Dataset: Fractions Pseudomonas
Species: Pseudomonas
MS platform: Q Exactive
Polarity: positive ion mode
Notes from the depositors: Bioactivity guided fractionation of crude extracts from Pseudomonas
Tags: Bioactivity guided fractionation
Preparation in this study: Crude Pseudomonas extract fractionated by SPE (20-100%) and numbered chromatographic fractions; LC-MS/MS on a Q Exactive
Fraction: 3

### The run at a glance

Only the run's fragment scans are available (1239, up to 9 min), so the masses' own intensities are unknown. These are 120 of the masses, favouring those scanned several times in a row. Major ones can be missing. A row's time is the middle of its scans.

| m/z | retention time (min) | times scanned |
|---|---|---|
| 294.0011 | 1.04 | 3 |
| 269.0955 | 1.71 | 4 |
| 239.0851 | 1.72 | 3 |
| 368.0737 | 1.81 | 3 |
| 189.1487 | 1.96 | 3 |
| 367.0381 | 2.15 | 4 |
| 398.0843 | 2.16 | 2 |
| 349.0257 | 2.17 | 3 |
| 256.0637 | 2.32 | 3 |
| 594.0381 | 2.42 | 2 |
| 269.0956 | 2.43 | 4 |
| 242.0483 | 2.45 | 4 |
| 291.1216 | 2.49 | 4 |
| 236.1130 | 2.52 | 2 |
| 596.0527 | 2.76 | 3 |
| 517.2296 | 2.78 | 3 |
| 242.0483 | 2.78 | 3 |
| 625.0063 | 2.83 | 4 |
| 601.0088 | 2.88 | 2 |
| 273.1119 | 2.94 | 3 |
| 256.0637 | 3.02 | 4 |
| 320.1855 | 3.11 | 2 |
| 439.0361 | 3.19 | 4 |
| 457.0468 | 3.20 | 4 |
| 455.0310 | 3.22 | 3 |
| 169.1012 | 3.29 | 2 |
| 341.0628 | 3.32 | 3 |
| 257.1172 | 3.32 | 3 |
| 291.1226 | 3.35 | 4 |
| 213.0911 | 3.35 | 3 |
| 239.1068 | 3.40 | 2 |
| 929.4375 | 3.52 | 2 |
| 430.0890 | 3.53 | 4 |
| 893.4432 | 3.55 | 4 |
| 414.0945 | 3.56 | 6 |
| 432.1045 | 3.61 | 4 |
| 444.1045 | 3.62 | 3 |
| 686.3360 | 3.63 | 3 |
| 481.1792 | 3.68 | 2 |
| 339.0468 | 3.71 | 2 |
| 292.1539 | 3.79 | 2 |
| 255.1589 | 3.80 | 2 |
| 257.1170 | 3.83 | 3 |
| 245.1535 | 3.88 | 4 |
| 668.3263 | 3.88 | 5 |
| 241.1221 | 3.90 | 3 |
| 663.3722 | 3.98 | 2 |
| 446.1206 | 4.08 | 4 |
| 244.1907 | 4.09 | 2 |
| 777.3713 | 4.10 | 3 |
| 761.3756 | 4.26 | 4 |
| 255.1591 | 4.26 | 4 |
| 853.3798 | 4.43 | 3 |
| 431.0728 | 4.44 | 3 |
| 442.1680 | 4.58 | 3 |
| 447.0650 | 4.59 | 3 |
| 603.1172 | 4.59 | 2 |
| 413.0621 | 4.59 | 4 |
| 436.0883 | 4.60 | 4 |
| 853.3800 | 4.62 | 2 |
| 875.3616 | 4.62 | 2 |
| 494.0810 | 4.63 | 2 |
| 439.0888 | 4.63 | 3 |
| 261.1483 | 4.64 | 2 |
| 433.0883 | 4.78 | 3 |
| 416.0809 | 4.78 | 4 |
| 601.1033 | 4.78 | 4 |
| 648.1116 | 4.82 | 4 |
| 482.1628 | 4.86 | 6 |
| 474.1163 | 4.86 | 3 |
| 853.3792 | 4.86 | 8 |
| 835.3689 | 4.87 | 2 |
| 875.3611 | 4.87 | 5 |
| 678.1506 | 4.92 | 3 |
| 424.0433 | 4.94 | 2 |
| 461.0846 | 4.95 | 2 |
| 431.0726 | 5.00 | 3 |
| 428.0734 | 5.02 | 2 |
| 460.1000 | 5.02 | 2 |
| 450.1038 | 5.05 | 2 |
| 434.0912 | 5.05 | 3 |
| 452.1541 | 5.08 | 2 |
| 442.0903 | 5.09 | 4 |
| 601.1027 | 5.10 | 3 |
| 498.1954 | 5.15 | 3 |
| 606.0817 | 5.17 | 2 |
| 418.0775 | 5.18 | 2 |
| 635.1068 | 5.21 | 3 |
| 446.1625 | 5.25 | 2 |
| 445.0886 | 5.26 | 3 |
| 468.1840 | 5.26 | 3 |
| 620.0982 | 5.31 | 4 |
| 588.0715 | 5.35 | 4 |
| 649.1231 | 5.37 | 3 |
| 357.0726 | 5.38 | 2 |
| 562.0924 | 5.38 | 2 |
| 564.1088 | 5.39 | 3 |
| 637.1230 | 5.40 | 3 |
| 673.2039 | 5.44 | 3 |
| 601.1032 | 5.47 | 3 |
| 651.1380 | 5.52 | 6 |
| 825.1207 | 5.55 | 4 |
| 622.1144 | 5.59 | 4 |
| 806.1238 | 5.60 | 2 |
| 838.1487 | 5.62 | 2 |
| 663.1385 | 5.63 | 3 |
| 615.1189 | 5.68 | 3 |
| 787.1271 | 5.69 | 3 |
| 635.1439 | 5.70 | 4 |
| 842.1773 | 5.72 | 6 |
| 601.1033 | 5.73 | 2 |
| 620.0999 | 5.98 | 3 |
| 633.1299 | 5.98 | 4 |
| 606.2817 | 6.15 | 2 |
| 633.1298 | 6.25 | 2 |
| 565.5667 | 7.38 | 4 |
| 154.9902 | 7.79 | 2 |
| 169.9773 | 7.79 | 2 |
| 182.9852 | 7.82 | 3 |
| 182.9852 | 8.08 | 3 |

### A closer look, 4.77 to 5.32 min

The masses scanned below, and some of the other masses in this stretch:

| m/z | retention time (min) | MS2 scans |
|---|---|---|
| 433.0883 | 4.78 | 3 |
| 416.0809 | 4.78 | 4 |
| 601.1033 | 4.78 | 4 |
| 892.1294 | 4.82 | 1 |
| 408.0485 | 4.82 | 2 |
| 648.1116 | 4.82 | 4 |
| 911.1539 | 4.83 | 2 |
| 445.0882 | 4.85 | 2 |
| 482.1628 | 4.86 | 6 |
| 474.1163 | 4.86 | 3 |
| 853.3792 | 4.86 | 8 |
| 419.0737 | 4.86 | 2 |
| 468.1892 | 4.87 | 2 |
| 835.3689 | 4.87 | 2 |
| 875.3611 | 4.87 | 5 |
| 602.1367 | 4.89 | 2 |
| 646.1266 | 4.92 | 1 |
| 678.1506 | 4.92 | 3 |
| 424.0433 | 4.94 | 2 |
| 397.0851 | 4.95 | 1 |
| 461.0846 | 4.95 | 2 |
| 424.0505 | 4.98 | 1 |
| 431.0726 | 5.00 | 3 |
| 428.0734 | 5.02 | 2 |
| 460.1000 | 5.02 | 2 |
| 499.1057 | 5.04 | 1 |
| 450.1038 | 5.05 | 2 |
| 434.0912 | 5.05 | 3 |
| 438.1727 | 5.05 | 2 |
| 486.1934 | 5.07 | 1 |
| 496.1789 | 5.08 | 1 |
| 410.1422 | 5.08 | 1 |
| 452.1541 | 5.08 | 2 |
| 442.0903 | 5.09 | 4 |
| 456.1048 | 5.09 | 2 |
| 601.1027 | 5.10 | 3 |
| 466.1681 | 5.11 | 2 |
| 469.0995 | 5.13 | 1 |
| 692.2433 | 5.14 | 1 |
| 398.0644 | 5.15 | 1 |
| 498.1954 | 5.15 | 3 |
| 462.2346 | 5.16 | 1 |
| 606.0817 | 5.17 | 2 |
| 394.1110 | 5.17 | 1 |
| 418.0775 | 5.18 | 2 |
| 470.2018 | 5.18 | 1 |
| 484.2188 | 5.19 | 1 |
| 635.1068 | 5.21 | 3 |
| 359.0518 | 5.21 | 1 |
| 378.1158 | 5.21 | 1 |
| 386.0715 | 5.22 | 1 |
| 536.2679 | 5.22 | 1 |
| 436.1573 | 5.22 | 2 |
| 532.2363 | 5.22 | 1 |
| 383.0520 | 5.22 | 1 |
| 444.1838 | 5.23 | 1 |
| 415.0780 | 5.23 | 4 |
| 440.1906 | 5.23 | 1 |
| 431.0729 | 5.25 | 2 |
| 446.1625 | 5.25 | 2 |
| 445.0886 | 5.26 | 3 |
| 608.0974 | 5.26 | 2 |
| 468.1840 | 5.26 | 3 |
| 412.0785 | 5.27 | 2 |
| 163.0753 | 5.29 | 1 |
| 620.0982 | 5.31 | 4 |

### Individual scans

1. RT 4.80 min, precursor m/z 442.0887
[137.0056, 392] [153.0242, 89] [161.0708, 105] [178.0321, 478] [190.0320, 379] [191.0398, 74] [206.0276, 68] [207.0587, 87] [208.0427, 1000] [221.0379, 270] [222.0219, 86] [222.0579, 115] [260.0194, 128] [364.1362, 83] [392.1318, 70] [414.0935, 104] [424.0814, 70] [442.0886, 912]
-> Best ion formula, uncertain: C21H20N3O4S2+. Estimated probability 0.84.
Annotated peaks:
  137.0056 C7H5OS+
  161.0708 C9H9N2O+
  178.0321 C9H8NOS+
  190.0320 C10H8NOS+
  206.0276 C10H8NO2S+
  207.0587 C10H11N2OS+
  208.0427 C10H10NO2S+
  222.0219 C10H8NO3S+
  222.0579 C11H12NO2S+
  260.0194 C13H10NOS2+
  414.0935 C20H20N3O3S2+ (CO lost)
  442.0886 precursor

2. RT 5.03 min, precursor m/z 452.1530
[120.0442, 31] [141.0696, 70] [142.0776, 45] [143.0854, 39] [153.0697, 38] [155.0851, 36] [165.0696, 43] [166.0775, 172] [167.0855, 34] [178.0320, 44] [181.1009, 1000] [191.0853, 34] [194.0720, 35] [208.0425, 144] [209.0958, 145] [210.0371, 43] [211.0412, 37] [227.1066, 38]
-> Small ions: 141.0696 C11H9+. Formula candidates: C19H27NNaO10+, score 0.48; C25H26NO5S+, score 0.42. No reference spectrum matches.

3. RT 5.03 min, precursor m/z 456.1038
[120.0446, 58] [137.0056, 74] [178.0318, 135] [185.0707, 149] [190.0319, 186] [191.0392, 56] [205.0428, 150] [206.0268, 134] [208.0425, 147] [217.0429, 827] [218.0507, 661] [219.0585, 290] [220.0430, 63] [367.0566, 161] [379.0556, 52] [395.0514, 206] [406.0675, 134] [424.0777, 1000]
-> Ion C22H22N3O4S2+, likely [M+H]+ of C22H21N3O4S2; structure open. Estimated probability 0.82.
Annotated peaks:
  120.0446 C7H6NO+
  137.0056 C7H5OS+
  178.0318 C9H8NOS+
  185.0707 C11H9N2O+
  190.0319 C10H8NOS+
  205.0428 C10H9N2OS+
  206.0268 C10H8NO2S+
  208.0425 C10H10NO2S+
  217.0429 C11H9N2OS+
  218.0507 C11H10N2OS+•
  219.0585 C11H11N2OS+
  220.0430 C11H10NO2S+
  367.0566 C19H15N2O2S2+ (C3H7NO2 lost)
  379.0556 C20H15N2O2S2+ (C2H7NO2 lost)
  395.0514 C20H15N2O3S2+ (C2H7NO lost)
  406.0675 C21H16N3O2S2+
  424.0777 C21H18N3O3S2+ (CH4O lost)

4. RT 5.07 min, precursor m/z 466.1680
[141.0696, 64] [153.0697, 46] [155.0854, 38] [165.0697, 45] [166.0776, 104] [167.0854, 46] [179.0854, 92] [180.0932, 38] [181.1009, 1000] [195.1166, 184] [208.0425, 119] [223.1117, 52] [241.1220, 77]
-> Best ion formula, uncertain: C26H28NO5S+. This scan alone may not settle the call. Estimated probability 0.89.
Annotated peaks:
  141.0696 C11H9+
  153.0697 C12H9+
  165.0697 C13H9+
  166.0776 C13H10+•
  167.0854 C13H11+
  179.0854 C14H11+
  181.1009 C14H13+
  195.1166 C15H15+
  208.0425 C10H10NO2S+
  223.1117 C16H15O+
  241.1220 C16H17O2+

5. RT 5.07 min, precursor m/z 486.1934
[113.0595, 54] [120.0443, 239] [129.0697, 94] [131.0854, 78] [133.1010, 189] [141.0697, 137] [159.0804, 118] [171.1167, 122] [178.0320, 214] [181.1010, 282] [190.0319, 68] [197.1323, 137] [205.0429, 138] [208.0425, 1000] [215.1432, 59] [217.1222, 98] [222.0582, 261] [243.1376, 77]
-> Small ions: 171.1167 C13H15+, 141.0697 C11H9+, 133.1010 C10H13+, 131.0854 C10H11+, 129.0697 C10H9+. Formula candidates: C26H32NO6S+, score 0.37; C20H33NNaO11+, score 0.18. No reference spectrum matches.

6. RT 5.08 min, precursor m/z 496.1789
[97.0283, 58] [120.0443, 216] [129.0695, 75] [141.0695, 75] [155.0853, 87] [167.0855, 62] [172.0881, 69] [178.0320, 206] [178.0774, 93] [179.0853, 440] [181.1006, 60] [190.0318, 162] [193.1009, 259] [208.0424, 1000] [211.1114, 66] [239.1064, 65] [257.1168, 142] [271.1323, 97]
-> Small ions: 155.0853 C12H11+, 141.0695 C11H9+, 129.0695 C10H9+. Formula candidates: C21H31NNaO11+, score 0.49; C27H30NO6S+, score 0.49. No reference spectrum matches.

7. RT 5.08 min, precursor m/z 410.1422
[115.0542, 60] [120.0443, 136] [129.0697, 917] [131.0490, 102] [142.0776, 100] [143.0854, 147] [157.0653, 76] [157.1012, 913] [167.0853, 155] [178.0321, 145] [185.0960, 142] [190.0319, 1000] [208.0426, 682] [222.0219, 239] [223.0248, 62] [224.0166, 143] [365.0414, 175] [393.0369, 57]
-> The ion is C23H24NO4S+. Estimated probability 0.94.
Annotated peaks:
  115.0542 C9H7+
  120.0443 C7H6NO+
  129.0697 C10H9+
  131.0490 C9H7O+
  142.0776 C11H10+•
  143.0854 C11H11+
  157.0653 C11H9O+
  157.1012 C12H13+
  167.0853 C13H11+
  178.0321 C9H8NOS+
  185.0960 C13H13O+
  190.0319 C10H8NOS+
  208.0426 C10H10NO2S+
  222.0219 C10H8NO3S+

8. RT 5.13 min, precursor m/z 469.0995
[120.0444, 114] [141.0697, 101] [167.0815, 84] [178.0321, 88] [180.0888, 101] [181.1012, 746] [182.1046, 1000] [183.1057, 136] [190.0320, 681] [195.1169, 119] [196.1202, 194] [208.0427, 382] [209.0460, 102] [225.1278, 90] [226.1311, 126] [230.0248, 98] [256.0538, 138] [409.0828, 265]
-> Best ion formula, uncertain: C22H21N4O4S2+. Another ion of the same compound would help confirm this. Estimated probability 0.89.
Annotated peaks:
  120.0444 C7H6NO+
  141.0697 C11H9+
  167.0815 C8H11N2O2+
  178.0321 C9H8NOS+
  180.0888 C9H12N2O2+•
  182.1046 C9H14N2O2+•
  190.0320 C10H8NOS+
  208.0427 C10H10NO2S+
  256.0538 C13H10N3OS+

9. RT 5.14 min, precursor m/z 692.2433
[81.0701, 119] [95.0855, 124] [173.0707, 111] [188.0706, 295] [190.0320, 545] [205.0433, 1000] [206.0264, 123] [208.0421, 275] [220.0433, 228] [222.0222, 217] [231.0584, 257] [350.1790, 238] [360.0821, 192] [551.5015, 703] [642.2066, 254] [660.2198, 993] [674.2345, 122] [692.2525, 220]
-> Losses from the precursor: H2O to 674.2345, CH4O to 660.2198. Small ions: 95.0855 C7H11+, 81.0701 C6H9+. No confident formula. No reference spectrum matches.

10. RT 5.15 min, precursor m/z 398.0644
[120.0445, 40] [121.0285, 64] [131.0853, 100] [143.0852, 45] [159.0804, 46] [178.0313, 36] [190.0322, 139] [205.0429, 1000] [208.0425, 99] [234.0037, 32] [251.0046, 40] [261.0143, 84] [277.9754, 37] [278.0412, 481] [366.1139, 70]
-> Formula candidates: C15H16N3O8S+, score 0.57. If right, neutral C15H15N3O8S, [M+H]+. Under C15H16N3O8S+: fragments: 278.0412 C11H8N3O6+, 208.0425 C10H10NO2S+, 205.0429 C10H9N2OS+, 190.0322 C10H8NOS+, 159.0804 C11H11O+, 143.0852 C11H11+, 131.0853 C10H11+, 121.0285 C7H5O2+. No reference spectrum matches.

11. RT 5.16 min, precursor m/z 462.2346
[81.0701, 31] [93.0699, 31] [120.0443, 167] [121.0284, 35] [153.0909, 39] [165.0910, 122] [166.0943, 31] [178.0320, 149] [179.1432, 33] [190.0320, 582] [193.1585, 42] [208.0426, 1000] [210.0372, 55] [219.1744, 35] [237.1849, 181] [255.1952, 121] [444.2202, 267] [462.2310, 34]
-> Best ion formula, uncertain: C21H36NO10+. The call may need more than this one scan.

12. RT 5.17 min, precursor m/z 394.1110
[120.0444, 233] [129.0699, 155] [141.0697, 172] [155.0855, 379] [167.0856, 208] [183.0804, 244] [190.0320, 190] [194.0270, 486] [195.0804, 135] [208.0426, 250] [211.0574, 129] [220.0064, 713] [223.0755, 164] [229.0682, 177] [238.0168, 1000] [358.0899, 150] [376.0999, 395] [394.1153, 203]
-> Best ion formula, uncertain: C22H20NO4S+. Estimated probability 0.59.
Annotated peaks:
  120.0444 C7H6NO+
  129.0699 C10H9+
  141.0697 C11H9+
  155.0855 C12H11+
  167.0856 C13H11+
  183.0804 C13H11O+
  190.0320 C10H8NOS+
  194.0270 C9H8NO2S+
  195.0804 C14H11O+
  208.0426 C10H10NO2S+
  211.0574 C14H11S+
  220.0064 C10H6NO3S+
  223.0755 C15H11O2+
  229.0682 C14H13OS+
  238.0168 C10H8NO4S+
  358.0899 C22H16NO2S+ (2 H2O lost)
  376.0999 C22H18NO3S+ (H2O lost)
  394.1153 precursor

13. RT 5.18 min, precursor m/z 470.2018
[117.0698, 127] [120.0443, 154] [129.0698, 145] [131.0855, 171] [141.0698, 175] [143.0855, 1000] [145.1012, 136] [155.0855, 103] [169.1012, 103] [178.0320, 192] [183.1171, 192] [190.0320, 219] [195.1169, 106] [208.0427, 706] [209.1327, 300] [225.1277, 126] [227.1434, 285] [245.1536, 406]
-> Small ions: 169.1012 C13H13+, 155.0855 C12H11+, 145.1012 C11H13+, 143.0855 C11H11+, 141.0698 C11H9+, 131.0855 C10H11+, 129.0698 C10H9+, 117.0698 C9H9+. No confident formula. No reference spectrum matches.

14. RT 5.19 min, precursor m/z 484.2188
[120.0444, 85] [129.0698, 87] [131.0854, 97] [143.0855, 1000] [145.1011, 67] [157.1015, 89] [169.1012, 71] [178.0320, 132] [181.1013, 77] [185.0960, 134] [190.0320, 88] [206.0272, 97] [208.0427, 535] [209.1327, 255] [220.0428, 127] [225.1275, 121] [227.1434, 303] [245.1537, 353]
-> Formula candidates: C24H38NO5S2+, score 0.78. Under C24H38NO5S2+: peaks explained: 245.1537 C16H21O2+, 227.1434 C16H19O+, 225.1275 C16H17O+, 220.0428 C11H10NO2S+, 209.1327 C16H17+, 208.0427 C10H10NO2S+, 206.0272 C10H8NO2S+, 190.0320 C10H8NOS+, 185.0960 C13H13O+, 181.1013 C14H13+, 178.0320 C9H8NOS+, 169.1012 C13H13+, 157.1015 C12H13+, 145.1011 C11H13+, 143.0855 C11H11+, 131.0854 C10H11+, 129.0698 C10H9+, 120.0444 C7H6NO+. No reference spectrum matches.

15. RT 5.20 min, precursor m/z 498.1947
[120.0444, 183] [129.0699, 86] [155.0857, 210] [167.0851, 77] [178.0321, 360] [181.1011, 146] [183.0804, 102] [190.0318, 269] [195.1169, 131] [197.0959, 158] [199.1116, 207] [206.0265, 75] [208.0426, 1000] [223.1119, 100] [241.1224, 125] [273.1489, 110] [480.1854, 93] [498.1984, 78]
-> Formula candidates: C27H32NO6S+, score 0.78. Under C27H32NO6S+: fragment formulas: 480.1854 C27H30NO5S+, 273.1489 C17H21O3+, 241.1224 C16H17O2+, 223.1119 C16H15O+, 208.0426 C10H10NO2S+, 206.0265 C10H8NO2S+, 199.1116 C14H15O+, 197.0959 C14H13O+, 195.1169 C15H15+, 190.0318 C10H8NOS+, 183.0804 C13H11O+, 181.1011 C14H13+, 178.0321 C9H8NOS+, 167.0851 C13H11+, 155.0857 C12H11+, 129.0699 C10H9+, 120.0444 C7H6NO+. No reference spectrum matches.

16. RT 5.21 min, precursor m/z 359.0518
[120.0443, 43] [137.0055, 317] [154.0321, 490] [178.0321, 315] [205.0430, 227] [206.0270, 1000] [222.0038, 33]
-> Best ion formula, uncertain: C17H15N2O3S2+. Estimated probability 0.59.
Annotated peaks:
  120.0443 C7H6NO+
  137.0055 C7H5OS+
  154.0321 C7H8NOS+
  178.0321 C9H8NOS+
  205.0430 C10H9N2OS+
  206.0270 C10H8NO2S+

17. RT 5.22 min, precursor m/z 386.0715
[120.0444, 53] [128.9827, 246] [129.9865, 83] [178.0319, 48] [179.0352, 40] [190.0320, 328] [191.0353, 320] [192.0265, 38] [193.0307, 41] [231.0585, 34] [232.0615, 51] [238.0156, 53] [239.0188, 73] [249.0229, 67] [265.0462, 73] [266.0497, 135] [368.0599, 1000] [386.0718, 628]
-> Losses from the precursor: H2O to 368.0599. Formula candidates: C16H15ClF2N3O4+, score 0.18. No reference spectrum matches.

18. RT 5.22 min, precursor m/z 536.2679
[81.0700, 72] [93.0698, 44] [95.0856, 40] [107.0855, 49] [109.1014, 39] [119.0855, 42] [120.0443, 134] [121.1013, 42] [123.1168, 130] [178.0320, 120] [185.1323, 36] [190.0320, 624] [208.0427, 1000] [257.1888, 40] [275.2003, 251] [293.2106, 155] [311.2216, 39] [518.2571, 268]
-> Best ion formula, uncertain: C28H42NO7S+. Estimated probability 0.58.
Annotated peaks:
  81.0700 C6H9+
  93.0698 C7H9+
  95.0856 C7H11+
  107.0855 C8H11+
  119.0855 C9H11+
  120.0443 C7H6NO+
  121.1013 C9H13+
  123.1168 C9H15+
  178.0320 C9H8NOS+
  190.0320 C10H8NOS+
  208.0427 C10H10NO2S+
  275.2003 C18H27O2+
  293.2106 C18H29O3+
  518.2571 C28H40NO6S+ (H2O lost)

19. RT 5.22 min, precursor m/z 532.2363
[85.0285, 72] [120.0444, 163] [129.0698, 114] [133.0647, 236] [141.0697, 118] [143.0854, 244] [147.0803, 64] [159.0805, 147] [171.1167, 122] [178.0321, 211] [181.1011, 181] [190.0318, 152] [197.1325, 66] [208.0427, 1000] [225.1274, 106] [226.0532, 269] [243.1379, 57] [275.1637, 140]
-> Best ion formula, uncertain: C28H38NO7S+. Estimated probability 0.54.
Annotated peaks:
  85.0285 C4H5O2+
  120.0444 C7H6NO+
  129.0698 C10H9+
  133.0647 C9H9O+
  141.0697 C11H9+
  143.0854 C11H11+
  147.0803 C10H11O+
  159.0805 C11H11O+
  171.1167 C13H15+
  178.0321 C9H8NOS+
  181.1011 C14H13+
  190.0318 C10H8NOS+
  197.1325 C15H17+
  208.0427 C10H10NO2S+
  225.1274 C16H17O+
  226.0532 C10H12NO3S+
  243.1379 C16H19O2+
  275.1637 C17H23O3+

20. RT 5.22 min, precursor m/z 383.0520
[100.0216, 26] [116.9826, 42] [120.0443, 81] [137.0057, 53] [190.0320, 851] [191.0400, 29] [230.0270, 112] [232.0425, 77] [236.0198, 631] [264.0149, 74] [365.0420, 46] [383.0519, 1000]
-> Ion C19H15N2O3S2+, likely [M+H]+ of C19H14N2O3S2; structure open. Estimated probability 0.87.
Annotated peaks:
  116.9826 C4H5S2+
  120.0443 C7H6NO+
  137.0057 C7H5OS+
  190.0320 C10H8NOS+
  230.0270 C12H8NO2S+
  232.0425 C12H10NO2S+
  236.0198 C11H10NOS2+
  264.0149 C12H10NO2S2+
  365.0420 C19H13N2O2S2+ (H2O lost)
  383.0519 precursor
Ranked candidates for C19H14N2O3S2 [M+H]+:
  O=C1N=C(c2ccccc2O)SC1Cc1csc(-c2ccccc2O)n1 (in silico) 8%
  O=C1N=C(c2ccc(O)cc2)SC1Cc1csc(-c2ccc(O)cc2)n1 (in silico) 3%
  not listed 89%

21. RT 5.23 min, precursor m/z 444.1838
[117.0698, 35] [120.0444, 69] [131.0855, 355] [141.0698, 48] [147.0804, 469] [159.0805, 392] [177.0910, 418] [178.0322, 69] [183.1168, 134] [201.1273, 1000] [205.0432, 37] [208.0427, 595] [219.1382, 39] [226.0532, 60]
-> Formula candidates: C24H30NO5S+, score 0.74. Under C24H30NO5S+: assigned product ions: 226.0532 C10H12NO3S+, 208.0427 C10H10NO2S+, 201.1273 C14H17O+, 183.1168 C14H15+, 178.0322 C9H8NOS+, 177.0910 C11H13O2+, 159.0805 C11H11O+, 147.0804 C10H11O+, 141.0698 C11H9+, 131.0855 C10H11+, 120.0444 C7H6NO+. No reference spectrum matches.

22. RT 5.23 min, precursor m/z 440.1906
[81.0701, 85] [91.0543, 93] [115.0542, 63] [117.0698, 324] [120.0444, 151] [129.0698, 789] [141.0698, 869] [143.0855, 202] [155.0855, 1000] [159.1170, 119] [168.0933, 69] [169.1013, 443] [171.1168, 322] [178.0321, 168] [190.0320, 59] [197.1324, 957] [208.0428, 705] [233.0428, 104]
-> Small ions: 171.1168 C13H15+, 169.1013 C13H13+, 159.1170 C12H15+, 155.0855 C12H11+, 143.0855 C11H11+, 141.0698 C11H9+, 129.0698 C10H9+, 117.0698 C9H9+, 115.0542 C9H7+, 91.0543 C7H7+, 81.0701 C6H9+. Formula candidates: C25H30NO4S+, score 0.08. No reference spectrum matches.

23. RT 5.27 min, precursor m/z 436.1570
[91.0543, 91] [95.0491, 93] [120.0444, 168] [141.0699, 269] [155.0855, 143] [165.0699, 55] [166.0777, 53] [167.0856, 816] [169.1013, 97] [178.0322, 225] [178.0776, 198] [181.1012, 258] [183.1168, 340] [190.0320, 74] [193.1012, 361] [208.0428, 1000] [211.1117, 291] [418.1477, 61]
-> Best ion formula, uncertain: C25H26NO4S+. Estimated probability 0.73.
Annotated peaks:
  91.0543 C7H7+
  95.0491 C6H7O+
  120.0444 C7H6NO+
  141.0699 C11H9+
  155.0855 C12H11+
  165.0699 C13H9+
  167.0856 C13H11+
  169.1013 C13H13+
  178.0322 C9H8NOS+
  178.0776 C14H10+•
  181.1012 C14H13+
  183.1168 C14H15+
  190.0320 C10H8NOS+
  193.1012 C15H13+
  208.0428 C10H10NO2S+
  211.1117 C15H15O+
  418.1477 C25H24NO3S+ (H2O lost)

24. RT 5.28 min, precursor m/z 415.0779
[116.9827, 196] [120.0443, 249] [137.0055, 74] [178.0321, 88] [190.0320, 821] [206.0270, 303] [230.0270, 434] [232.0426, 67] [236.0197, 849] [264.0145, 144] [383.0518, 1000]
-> The ion is C20H19N2O4S2+. Estimated probability 0.99.
Annotated peaks:
  116.9827 C4H5S2+
  120.0443 C7H6NO+
  137.0055 C7H5OS+
  178.0321 C9H8NOS+
  190.0320 C10H8NOS+
  206.0270 C10H8NO2S+
  230.0270 C12H8NO2S+
  232.0426 C12H10NO2S+
  236.0197 C11H10NOS2+
  264.0145 C12H10NO2S2+
  383.0518 C19H15N2O3S2+ (CH4O lost)

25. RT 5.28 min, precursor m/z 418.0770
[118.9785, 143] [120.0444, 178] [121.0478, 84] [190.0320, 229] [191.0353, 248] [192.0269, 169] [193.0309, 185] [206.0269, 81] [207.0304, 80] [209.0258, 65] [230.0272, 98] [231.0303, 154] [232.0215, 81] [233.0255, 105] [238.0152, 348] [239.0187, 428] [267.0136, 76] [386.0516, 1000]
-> Losses from the precursor: CH4O to 386.0516, C6H12O6 to 238.0152. No confident formula. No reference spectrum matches.

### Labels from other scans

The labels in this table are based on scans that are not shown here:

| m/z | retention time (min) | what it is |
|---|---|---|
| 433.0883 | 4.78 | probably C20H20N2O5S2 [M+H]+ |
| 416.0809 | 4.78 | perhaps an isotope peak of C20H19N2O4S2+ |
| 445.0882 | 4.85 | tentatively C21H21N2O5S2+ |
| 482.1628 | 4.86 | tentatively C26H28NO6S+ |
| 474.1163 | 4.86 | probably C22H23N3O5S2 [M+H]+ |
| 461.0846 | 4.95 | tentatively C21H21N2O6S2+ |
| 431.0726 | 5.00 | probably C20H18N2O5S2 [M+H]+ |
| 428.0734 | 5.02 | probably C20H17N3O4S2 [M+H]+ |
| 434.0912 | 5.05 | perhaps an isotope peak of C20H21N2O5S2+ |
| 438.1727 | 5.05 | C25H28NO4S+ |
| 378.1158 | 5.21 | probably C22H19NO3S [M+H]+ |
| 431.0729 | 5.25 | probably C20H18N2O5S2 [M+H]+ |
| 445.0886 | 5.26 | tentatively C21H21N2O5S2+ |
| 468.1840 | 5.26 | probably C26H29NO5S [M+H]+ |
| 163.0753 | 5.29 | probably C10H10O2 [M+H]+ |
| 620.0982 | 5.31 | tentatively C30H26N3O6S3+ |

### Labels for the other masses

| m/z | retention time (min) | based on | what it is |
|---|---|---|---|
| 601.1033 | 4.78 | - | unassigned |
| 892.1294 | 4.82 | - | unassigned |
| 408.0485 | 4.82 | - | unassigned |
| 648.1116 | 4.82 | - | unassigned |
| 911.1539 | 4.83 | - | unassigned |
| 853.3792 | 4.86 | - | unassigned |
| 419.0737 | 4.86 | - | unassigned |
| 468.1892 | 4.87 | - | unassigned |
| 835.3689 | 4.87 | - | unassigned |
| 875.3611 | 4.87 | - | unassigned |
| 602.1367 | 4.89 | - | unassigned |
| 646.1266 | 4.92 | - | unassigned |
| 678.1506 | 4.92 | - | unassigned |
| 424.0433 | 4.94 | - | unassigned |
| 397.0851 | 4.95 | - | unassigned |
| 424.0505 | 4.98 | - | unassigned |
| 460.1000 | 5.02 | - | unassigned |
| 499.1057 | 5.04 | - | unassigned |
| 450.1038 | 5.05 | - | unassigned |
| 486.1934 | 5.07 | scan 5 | unassigned |
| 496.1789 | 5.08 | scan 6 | unassigned |
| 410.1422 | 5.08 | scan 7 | C23H24NO4S+ |
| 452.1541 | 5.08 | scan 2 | unassigned |
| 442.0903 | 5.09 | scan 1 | tentatively C21H20N3O4S2+ |
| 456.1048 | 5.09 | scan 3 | probably C22H21N3O4S2 [M+H]+ |
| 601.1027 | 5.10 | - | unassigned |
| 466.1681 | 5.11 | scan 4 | tentatively C26H28NO5S+ |
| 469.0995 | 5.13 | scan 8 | tentatively C22H21N4O4S2+ |
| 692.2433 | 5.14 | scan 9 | unassigned |
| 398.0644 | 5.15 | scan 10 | unassigned |
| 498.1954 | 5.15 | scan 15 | unassigned |
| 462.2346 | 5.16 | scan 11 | tentatively C21H36NO10+ |
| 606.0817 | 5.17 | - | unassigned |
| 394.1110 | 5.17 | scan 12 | tentatively C22H20NO4S+ |
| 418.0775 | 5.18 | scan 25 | unassigned |
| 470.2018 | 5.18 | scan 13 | unassigned |
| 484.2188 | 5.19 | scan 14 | unassigned |
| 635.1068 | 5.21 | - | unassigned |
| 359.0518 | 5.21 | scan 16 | tentatively C17H15N2O3S2+ |
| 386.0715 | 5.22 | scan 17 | unassigned |
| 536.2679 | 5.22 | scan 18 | tentatively C28H42NO7S+ |
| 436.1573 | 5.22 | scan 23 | tentatively C25H26NO4S+ |
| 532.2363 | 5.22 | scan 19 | tentatively C28H38NO7S+ |
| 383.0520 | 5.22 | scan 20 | probably C19H14N2O3S2 [M+H]+ |
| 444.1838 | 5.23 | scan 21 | unassigned |
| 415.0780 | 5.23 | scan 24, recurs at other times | C20H19N2O4S2+ (perhaps background, or a peak's tail) |
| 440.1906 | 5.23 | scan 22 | unassigned |
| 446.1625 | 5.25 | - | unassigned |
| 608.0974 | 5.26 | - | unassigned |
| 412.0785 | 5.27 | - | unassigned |